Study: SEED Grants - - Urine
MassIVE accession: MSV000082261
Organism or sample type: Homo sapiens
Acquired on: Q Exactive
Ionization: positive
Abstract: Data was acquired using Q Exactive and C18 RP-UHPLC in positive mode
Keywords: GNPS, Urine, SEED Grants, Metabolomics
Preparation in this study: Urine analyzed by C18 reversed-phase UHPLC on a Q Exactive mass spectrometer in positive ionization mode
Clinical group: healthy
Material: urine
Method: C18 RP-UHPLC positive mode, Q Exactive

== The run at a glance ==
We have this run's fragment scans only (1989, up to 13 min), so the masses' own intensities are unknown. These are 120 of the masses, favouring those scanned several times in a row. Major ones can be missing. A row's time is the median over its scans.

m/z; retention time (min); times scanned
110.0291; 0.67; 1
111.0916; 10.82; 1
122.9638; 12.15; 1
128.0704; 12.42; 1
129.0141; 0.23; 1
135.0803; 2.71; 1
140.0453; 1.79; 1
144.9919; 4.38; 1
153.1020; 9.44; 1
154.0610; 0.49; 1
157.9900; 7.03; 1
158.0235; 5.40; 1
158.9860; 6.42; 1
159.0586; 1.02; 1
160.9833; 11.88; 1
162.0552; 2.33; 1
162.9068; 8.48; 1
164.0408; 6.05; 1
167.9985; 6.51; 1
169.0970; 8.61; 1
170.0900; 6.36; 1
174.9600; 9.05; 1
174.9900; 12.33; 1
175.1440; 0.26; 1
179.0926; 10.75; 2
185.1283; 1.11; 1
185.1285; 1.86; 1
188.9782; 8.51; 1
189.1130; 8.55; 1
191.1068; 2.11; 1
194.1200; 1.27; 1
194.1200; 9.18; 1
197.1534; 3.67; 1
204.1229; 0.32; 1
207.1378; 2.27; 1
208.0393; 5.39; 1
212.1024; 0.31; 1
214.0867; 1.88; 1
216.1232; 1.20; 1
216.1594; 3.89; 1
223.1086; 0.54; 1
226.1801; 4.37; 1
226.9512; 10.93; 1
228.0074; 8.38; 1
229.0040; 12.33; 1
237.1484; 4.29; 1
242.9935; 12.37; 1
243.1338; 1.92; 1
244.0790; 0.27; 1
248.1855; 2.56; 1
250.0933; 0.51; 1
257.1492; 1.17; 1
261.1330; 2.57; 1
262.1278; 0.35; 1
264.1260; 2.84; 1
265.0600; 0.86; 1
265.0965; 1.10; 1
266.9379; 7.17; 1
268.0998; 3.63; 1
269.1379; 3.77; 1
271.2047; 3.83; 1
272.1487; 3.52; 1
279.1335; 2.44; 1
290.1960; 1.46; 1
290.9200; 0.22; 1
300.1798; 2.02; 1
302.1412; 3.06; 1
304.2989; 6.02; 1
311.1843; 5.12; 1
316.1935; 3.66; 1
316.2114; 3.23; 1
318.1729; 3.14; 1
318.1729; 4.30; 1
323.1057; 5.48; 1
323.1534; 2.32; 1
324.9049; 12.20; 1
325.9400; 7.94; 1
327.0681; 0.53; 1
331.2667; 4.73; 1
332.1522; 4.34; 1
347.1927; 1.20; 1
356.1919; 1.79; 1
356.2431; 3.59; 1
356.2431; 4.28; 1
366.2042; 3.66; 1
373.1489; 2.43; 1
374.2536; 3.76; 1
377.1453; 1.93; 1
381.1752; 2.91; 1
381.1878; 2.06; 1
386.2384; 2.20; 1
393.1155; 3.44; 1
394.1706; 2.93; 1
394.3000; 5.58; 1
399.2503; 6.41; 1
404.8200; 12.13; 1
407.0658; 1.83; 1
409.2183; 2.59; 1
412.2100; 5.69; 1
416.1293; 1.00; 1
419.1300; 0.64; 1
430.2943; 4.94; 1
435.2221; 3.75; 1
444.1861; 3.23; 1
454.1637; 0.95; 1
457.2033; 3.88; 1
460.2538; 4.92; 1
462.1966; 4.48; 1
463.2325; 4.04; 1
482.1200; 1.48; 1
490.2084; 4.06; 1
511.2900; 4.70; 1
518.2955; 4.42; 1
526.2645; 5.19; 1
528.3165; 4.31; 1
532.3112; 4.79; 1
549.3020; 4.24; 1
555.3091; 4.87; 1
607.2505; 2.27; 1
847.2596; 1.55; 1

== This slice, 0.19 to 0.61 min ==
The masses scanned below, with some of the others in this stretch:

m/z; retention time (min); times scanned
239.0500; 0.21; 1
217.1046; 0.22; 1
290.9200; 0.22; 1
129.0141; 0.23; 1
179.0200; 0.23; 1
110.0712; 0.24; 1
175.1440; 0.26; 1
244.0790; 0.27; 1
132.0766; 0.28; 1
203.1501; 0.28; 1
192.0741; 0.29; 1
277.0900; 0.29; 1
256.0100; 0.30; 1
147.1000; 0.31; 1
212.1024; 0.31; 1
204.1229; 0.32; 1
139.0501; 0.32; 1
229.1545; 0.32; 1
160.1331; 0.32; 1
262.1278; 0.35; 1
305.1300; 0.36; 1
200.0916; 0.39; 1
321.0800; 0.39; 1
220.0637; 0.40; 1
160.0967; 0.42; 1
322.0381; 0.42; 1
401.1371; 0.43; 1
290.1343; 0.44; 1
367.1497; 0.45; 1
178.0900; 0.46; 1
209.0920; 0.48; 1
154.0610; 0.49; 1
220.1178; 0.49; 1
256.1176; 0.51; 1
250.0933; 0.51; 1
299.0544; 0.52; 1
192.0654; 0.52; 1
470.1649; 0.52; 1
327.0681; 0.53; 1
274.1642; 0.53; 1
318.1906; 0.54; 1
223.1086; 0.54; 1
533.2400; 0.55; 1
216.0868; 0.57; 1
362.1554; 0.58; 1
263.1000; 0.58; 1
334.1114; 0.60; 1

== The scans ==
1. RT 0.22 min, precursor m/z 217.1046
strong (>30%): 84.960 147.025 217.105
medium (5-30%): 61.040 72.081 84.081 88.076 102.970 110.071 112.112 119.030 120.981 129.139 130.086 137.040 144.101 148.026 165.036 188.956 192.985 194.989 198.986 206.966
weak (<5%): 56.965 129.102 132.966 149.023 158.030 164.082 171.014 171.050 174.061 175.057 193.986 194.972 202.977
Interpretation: Small ions: 112.112 C7H14N+, 110.071 C5H8N3+, 88.076 C4H10NO+, 84.081 C5H10N+, 72.081 C4H10N+. Often a marker: 84.081 (lysine or pipecolate immonium); isomers are possible. No confident formula. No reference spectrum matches.

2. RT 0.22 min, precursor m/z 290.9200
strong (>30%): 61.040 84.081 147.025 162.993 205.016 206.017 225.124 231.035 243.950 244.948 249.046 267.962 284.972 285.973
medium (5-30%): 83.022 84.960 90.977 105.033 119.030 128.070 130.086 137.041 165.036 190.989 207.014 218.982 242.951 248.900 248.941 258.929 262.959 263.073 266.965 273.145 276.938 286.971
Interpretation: Small ions: 84.081 C5H10N+. Often a marker: 84.081 (lysine or pipecolate immonium); isomers are possible. No confident formula. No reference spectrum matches.

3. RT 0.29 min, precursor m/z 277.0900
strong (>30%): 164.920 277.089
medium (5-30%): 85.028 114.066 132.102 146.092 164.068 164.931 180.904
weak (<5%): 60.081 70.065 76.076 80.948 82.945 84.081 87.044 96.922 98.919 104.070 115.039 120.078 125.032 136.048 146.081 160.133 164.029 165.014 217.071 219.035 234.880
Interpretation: Small ions: 146.092 C5H12N3O2+, 146.081 C6H12NO3+, 115.039 C5H7O3+, 114.066 C4H8N3O+, 85.028 C4H5O2+, 70.065 C4H8N+, 60.081 C3H10N+. Often a marker: 85.028 (the acylcarnitine marker); isomers are possible. No confident formula. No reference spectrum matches.

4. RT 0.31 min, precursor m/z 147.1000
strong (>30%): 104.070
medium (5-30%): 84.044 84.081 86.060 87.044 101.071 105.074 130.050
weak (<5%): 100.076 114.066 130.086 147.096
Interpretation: Small ions: 104.070 C4H10NO2+, 101.071 C4H9N2O+, 87.044 C4H7O2+, 86.060 C4H8NO+, 84.081 C5H10N+. No confident formula. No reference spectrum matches.

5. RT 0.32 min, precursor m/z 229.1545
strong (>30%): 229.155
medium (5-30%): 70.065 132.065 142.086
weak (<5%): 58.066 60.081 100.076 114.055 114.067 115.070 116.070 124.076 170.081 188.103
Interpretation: [M]+ of C11H21N2O3; best candidate, uncertain: Tmap, CC(C(=O)N1CCCC1C(=O)[O-])[N+](C)(C)C. Class: Carboxylic acids and derivatives.
Structure candidates for C11H20N2O3 [M]+, most likely first:
68% Tmap, CC(C(=O)N1CCCC1C(=O)[O-])[N+](C)(C)C
32% other
Peak assignments:
m/z 58.066 C3H8N+
m/z 60.081 C3H10N+
m/z 70.065 C4H8N+
m/z 114.055 C5H8NO2+
m/z 124.076 C7H10NO+
m/z 132.065 C5H10NO3+ loss of C6H11N
m/z 142.086 C7H12NO2+ loss of C4H9NO
m/z 170.081 C8H12NO3+ loss of C3H9N
m/z 229.155 C11H21N2O3+ (precursor)

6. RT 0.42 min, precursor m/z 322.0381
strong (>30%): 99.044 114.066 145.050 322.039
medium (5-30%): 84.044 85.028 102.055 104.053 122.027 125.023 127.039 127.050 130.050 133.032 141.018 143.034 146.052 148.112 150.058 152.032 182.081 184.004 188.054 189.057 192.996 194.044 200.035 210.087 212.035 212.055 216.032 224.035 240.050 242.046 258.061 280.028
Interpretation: Mass differences fit C2H2O to 280.028, C5H7NO3 to 192.996. Small ions: 127.039 C6H7O3+, 125.023 C6H5O3+, 114.066 C4H8N3O+, 102.055 C4H8NO2+, 99.044 C5H7O2+, 85.028 C4H5O2+, 84.044 C4H6NO+. Often a marker: 84.044 (glutamate or glutamine fragment); isomers are possible. No confident formula. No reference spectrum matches.

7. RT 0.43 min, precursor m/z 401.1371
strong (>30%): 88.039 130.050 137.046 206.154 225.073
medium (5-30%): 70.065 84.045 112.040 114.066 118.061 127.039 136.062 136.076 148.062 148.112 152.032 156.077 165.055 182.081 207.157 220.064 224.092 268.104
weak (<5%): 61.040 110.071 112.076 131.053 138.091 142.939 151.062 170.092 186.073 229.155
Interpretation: Small ions: 156.077 C6H10N3O2+, 148.112 C10H14N+, 148.062 C6H6N5+, 137.046 C5H5N4O+, 136.076 C8H10NO+, 136.062 C5H6N5+, 130.050 C5H8NO3+, 127.039 C6H7O3+, 114.066 C4H8N3O+, 112.040 C5H6NO2+, 88.039 C3H6NO2+, 84.045 C4H6NO+, 70.065 C4H8N+. Often a marker: 136.062 (protonated adenine); isomers are possible. No confident formula. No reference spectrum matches.

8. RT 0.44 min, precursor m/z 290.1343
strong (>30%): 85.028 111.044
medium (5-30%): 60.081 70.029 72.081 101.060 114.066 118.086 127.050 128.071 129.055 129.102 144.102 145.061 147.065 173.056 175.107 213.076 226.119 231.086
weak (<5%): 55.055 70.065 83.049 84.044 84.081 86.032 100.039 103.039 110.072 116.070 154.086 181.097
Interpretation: Likely formula C11H19N3O6 ([M+H]+, ion C11H20N3O6+). This scan alone may not settle the call.
Peak assignments:
m/z 60.081 C3H10N+
m/z 70.029 C3H4NO+
m/z 72.081 C4H10N+
m/z 85.028 C4H5O2+
m/z 101.060 C5H9O2+
m/z 111.044 C6H7O2+
m/z 114.066 C4H8N3O+
m/z 118.086 C5H12NO2+
m/z 127.050 C5H7N2O2+
m/z 128.071 C6H10NO2+
m/z 129.055 C6H9O3+
m/z 129.102 C6H13N2O+
m/z 144.102 C7H14NO2+
m/z 145.061 C5H9N2O3+
m/z 147.065 C6H11O4+
m/z 173.056 C6H9N2O4+
m/z 175.107 C7H15N2O3+
m/z 213.076 C10H13O5+ loss of CH7N3O
m/z 226.119 C10H16N3O3+ loss of CH2O2 + H2O
m/z 231.086 C10H15O6+ loss of CH5N3

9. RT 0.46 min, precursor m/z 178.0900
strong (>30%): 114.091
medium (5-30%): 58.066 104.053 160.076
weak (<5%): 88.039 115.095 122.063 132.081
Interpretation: Ion formula probably C7H16NO2S+. Class: Carboxylic acids and derivatives.
Peak assignments:
m/z 58.066 C3H8N+
m/z 88.039 C3H6NO2+ loss of C4H10S
m/z 104.053 C4H10NS+ loss of C3H6O2
m/z 114.091 C6H12NO+ loss of CH4OS

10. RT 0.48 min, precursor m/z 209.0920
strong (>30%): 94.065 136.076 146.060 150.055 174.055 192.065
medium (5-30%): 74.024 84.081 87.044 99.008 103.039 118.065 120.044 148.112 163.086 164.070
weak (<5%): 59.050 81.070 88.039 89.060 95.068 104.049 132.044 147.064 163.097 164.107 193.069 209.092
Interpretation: Level 2: Kynurenine | C10H12N2O3 | [M+H]+ | Nc1ccccc1C(=O)CC(N)C(=O)O. Compound class: Organic oxygen compounds / Organooxygen compounds.
Peak assignments:
m/z 74.024 C2H4NO2+
m/z 88.039 C3H6NO2+
m/z 94.065 C6H8N+
m/z 99.008 C4H3O3+
m/z 104.049 C7H6N+
m/z 118.065 C8H8N+ loss of C2H5NO3
m/z 120.044 C7H6NO+ loss of C3H7NO2
m/z 132.044 C8H6NO+ loss of C2H7NO2
m/z 136.076 C8H10NO+ loss of C2H3NO2
m/z 146.060 C9H8NO+ loss of CH5NO2
m/z 150.055 C8H8NO2+ loss of C2H5NO
m/z 163.086 C9H11N2O+ loss of CH2O2
m/z 164.070 C9H10NO2+ loss of CH3NO
m/z 174.055 C10H8NO2+ loss of H2O + NH3
m/z 192.065 C10H10NO3+ loss of NH3
m/z 209.092 C10H13N2O3+ (precursor)

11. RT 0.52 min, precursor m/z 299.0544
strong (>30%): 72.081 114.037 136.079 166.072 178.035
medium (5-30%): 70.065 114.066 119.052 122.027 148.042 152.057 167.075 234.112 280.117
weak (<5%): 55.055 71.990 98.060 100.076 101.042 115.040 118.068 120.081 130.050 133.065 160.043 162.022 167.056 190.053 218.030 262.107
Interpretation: Likely formula C9H18N2O3S3 ([M+H]+, ion C9H19N2O3S3+). Class: Carboxylic acids and derivatives.
Structure candidates for C9H18N2O3S3 [M+H]+, most likely first:
53% Sulforaphane-cysteine, C[S+]([O-])CCCCNC(=S)SCC(N)C(=O)O
47% other
Peak assignments:
m/z 70.065 C4H8N+
m/z 72.081 C4H10N+
m/z 100.076 C5H10NO+
m/z 101.042 C5H9S+
m/z 114.037 C5H8NS+
m/z 119.052 C5H11OS+
m/z 122.027 C3H8NO2S+
m/z 133.065 C9H9O+
m/z 136.079 C5H14NOS+
m/z 148.042 C5H10NO2S+
m/z 152.057 C5H14NS2+
m/z 166.072 C6H16NS2+
m/z 178.035 C6H12NOS2+
m/z 218.030 C8H12NO2S2+

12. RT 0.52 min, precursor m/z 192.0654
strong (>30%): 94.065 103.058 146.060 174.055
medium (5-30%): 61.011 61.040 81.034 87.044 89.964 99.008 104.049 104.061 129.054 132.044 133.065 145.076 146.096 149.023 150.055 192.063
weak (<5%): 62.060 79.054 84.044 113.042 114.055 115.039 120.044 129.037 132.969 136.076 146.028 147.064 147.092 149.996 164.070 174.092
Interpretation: Comes out with scan 10, and together they fit one molecule, C10H12N2O3, as [M+H]+ there and [M+H-NH3]+ here. That would make the ion C10H10NO3+.
Peak assignments:
m/z 81.034 C5H5O+
m/z 87.044 C4H7O2+
m/z 94.065 C6H8N+ loss of C4H2O3
m/z 99.008 C4H3O3+ loss of C6H7N
m/z 104.049 C7H6N+ loss of C3H4O3
m/z 115.039 C5H7O3+ loss of C5H3N
m/z 132.044 C8H6NO+ loss of C2H4O2
m/z 133.065 C9H9O+ loss of CHNO2
m/z 136.076 C8H10NO+ loss of C2O2
m/z 146.060 C9H8NO+ loss of CH2O2
m/z 149.023 C8H5O3+ loss of C2H5N
m/z 150.055 C8H8NO2+ loss of C2H2O
m/z 164.070 C9H10NO2+ loss of CO
m/z 174.055 C10H8NO2+ loss of H2O

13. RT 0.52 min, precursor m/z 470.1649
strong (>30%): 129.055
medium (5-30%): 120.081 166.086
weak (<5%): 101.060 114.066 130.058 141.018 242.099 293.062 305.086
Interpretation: Ion formula probably C21H28NO11+.
Peak assignments:
m/z 120.081 C8H10N+
m/z 129.055 C6H9O3+
m/z 141.018 C6H5O4+
m/z 166.086 C9H12NO2+

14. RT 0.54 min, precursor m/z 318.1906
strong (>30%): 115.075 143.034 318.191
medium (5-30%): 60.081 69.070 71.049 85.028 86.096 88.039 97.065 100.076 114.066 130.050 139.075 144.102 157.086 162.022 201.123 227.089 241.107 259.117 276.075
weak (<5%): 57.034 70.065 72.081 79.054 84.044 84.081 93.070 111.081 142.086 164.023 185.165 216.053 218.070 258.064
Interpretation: CAR 8:1;O2, C15H27NO6, [M+H]+; acylcarnitine by its class-specific fragments.
Peak assignments:
m/z 57.034 C3H5O+
m/z 60.081 C3H10N+
m/z 69.070 C5H9+
m/z 70.065 C4H8N+
m/z 71.049 C4H7O+
m/z 72.081 C4H10N+
m/z 79.054 C6H7+
m/z 84.044 C4H6NO+
m/z 84.081 C5H10N+
m/z 85.028 C4H5O2+
m/z 86.096 C5H12N+
m/z 88.039 C3H6NO2+
m/z 93.070 C7H9+
m/z 97.065 C6H9O+
m/z 100.076 C5H10NO+
m/z 111.081 C7H11O+
m/z 115.075 C6H11O2+
m/z 130.050 C5H8NO3+
m/z 139.075 C8H11O2+
m/z 142.086 C7H12NO2+
m/z 143.034 C6H7O4+
m/z 144.102 C7H14NO2+
m/z 157.086 C8H13O3+
m/z 241.107 C12H17O5+
m/z 259.117 C12H19O6+ loss of C3H9N
m/z 318.191 C15H28NO6+ (precursor)

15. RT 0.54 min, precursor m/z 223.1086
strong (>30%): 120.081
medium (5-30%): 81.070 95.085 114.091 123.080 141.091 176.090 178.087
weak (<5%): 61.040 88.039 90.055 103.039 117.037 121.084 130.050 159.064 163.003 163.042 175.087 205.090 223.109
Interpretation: Likely formula C11H14N2O3 ([M+H]+, ion C11H15N2O3+). Class: Carboxylic acids and derivatives.
Peak assignments:
m/z 81.070 C6H9+
m/z 95.085 C7H11+
m/z 114.091 C6H12NO+
m/z 120.081 C8H10N+
m/z 123.080 C8H11O+
m/z 141.091 C8H13O2+ loss of C3H2N2O
m/z 223.109 C11H15N2O3+ (precursor)

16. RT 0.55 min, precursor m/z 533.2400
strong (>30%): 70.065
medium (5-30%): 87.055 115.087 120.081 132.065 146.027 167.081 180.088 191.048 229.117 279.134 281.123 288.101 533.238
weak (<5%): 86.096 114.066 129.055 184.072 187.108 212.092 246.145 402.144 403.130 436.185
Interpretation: Likely formula C21H36N6O8S ([M+H]+, ion C21H37N6O8S+). Class: Polypeptides.
Peak assignments:
m/z 70.065 C4H8N+
m/z 86.096 C5H12N+
m/z 87.055 C3H7N2O+
m/z 114.066 C4H8N3O+
m/z 115.087 C5H11N2O+
m/z 120.081 C8H10N+
m/z 129.055 C6H9O3+
m/z 132.065 C5H10NO3+
m/z 146.027 C5H8NO2S+
m/z 167.081 C8H11N2O2+
m/z 180.088 C7H10N5O+
m/z 212.092 C10H14NO4+
m/z 246.145 C10H20N3O4+
m/z 281.123 C11H21O8+
m/z 533.238 C21H37N6O8S+ (precursor)

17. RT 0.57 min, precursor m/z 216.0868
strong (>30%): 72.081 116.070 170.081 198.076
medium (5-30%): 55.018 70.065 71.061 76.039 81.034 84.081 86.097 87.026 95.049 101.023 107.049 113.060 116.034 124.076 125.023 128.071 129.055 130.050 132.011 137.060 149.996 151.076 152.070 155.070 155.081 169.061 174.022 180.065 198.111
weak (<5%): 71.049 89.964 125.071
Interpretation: Tentatively Succinyl-L-proline, O=C(O)CCC(=O)N1CCCC1C(=O)O or a related isomer (C9H13NO5, [M+H]+). Class: Carboxylic acids and derivatives.
Structure candidates for C9H13NO5 [M+H]+, most likely first:
47% Succinyl-L-proline, O=C(O)CCC(=O)N1CCCC1C(=O)O
53% other
Peak assignments:
m/z 55.018 C3H3O+
m/z 70.065 C4H8N+
m/z 71.049 C4H7O+
m/z 72.081 C4H10N+
m/z 76.039 C2H6NO2+
m/z 81.034 C5H5O+
m/z 84.081 C5H10N+
m/z 86.097 C5H12N+
m/z 95.049 C6H7O+
m/z 101.023 C4H5O3+
m/z 107.049 C7H7O+
m/z 113.060 C6H9O2+
m/z 116.034 C4H6NO3+
m/z 116.070 C5H10NO2+
m/z 124.076 C7H10NO+ loss of C2H4O4
m/z 125.023 C6H5O3+ loss of C3H9NO2
m/z 128.071 C6H10NO2+ loss of C3H4O3
m/z 129.055 C6H9O3+ loss of C3H5NO2
m/z 130.050 C5H8NO3+ loss of C4H6O2
m/z 137.060 C8H9O2+ loss of CH5NO3
m/z 152.070 C8H10NO2+ loss of CH2O2 + H2O
m/z 155.070 C8H11O3+ loss of CH3NO2
m/z 170.081 C8H12NO3+ loss of CH2O2
m/z 180.065 C9H10NO3+ loss of 2 H2O
m/z 198.076 C9H12NO4+ loss of H2O

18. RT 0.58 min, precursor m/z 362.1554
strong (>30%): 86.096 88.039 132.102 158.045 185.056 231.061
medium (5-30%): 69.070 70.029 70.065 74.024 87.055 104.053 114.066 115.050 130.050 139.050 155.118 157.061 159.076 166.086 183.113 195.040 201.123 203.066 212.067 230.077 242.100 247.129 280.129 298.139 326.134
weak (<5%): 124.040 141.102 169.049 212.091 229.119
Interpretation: Comes out with scan 14, and together they fit one molecule, C15H27NO6, as [M+H]+ there and [M+2Na-H]+ here. From this scan alone: Likely formula C14H23N3O8 ([M+H]+, ion C14H24N3O8+). Class: Polypeptides.
Structure candidates for C14H23N3O8 [M+H]+, most likely first:
14% Asp-Asp-Leu, CC(C)CC(NC(=O)C(CC(=O)O)NC(=O)C(N)CC(=O)O)C(=O)O
13% Asp-Asp-Ile, CCC(C)C(NC(=O)C(CC(=O)O)NC(=O)C(N)CC(=O)O)C(=O)O
73% other
Peak assignments:
m/z 69.070 C5H9+
m/z 70.029 C3H4NO+
m/z 70.065 C4H8N+
m/z 74.024 C2H4NO2+
m/z 86.096 C5H12N+
m/z 87.055 C3H7N2O+
m/z 88.039 C3H6NO2+
m/z 114.066 C4H8N3O+
m/z 115.050 C4H7N2O2+
m/z 130.050 C5H8NO3+
m/z 132.102 C6H14NO2+
m/z 139.050 C6H7N2O2+
m/z 141.102 C7H13N2O+
m/z 155.118 C8H15N2O+
m/z 157.061 C6H9N2O3+
m/z 158.045 C6H8NO4+
m/z 159.076 C6H11N2O3+
m/z 166.086 C9H12NO2+
m/z 183.113 C9H15N2O2+
m/z 185.056 C7H9N2O4+
m/z 195.040 C8H7N2O4+
m/z 201.123 C9H17N2O3+
m/z 203.066 C7H11N2O5+
m/z 212.067 C8H10N3O4+
m/z 229.119 C10H17N2O4+
m/z 230.077 C8H12N3O5+
m/z 231.061 C8H11N2O6+
m/z 247.129 C10H19N2O5+
m/z 280.129 C13H18N3O4+
m/z 298.139 C13H20N3O5+ loss of CH2O2 + H2O
m/z 326.134 C14H20N3O6+ loss of 2 H2O

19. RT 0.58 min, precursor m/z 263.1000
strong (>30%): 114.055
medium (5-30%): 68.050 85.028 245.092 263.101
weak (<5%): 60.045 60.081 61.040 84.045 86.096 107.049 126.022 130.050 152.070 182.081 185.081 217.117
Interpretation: Small ions: 114.055 C5H8NO2+, 85.028 C4H5O2+, 68.050 C4H6N+. Tentative formulas, best first: C11H16N2NaO4+ 0.15. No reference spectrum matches.

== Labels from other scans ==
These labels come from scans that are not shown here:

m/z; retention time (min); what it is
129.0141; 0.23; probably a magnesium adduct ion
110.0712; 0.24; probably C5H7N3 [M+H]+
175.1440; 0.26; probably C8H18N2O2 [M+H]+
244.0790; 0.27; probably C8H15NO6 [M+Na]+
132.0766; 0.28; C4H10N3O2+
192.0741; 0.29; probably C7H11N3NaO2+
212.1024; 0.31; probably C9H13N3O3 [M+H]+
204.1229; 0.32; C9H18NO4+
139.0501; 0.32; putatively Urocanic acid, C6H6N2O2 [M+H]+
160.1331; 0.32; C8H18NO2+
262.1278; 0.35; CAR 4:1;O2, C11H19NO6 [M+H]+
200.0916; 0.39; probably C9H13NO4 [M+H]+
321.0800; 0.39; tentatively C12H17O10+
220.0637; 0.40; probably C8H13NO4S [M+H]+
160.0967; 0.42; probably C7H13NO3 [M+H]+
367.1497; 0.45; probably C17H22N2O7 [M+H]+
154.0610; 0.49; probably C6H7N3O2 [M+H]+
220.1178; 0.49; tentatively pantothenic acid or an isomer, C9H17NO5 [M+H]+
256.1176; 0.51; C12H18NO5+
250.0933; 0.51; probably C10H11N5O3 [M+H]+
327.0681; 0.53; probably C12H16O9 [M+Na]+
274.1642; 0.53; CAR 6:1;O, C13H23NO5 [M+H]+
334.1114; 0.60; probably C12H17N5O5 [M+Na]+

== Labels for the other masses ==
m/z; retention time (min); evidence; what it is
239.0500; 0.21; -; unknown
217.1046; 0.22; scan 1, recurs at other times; unknown (perhaps background, or a peak's tail)
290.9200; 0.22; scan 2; unknown
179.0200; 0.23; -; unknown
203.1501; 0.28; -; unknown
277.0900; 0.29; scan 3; unknown
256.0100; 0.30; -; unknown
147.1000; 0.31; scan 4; unknown
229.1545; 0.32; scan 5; tentatively Tmap, C11H21N2O3 [M]+
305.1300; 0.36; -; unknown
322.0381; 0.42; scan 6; unknown
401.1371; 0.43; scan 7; unknown
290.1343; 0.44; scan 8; probably C11H19N3O6 [M+H]+
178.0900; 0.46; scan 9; tentatively C7H16NO2S+
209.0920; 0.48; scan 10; putatively Kynurenine, C10H12N2O3 [M+H]+
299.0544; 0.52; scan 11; probably C9H18N2O3S3 [M+H]+
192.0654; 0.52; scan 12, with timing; probably [M+H-NH3]+ of the molecule that gives 209.0920 (putatively Kynurenine)
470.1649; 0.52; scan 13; tentatively C21H28NO11+
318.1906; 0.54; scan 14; CAR 8:1;O2, C15H27NO6 [M+H]+
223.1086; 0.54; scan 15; probably C11H14N2O3 [M+H]+
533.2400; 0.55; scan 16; probably C21H36N6O8S [M+H]+
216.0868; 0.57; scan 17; tentatively Succinyl-L-proline or an isomer, C9H13NO5 [M+H]+
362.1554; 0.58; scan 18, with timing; probably C14H23N3O8 [M+H]+, though it may just be [M+2Na-H]+ of the molecule that gives 318.1906 (CAR 8:1;O2)
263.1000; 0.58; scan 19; unknown

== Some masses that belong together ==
- At 0.48 min, 2 masses probably come from one molecule, putatively Kynurenine (C10H12N2O3): 209.0920 [M+H]+ and 192.0654 [M+H-NH3]+.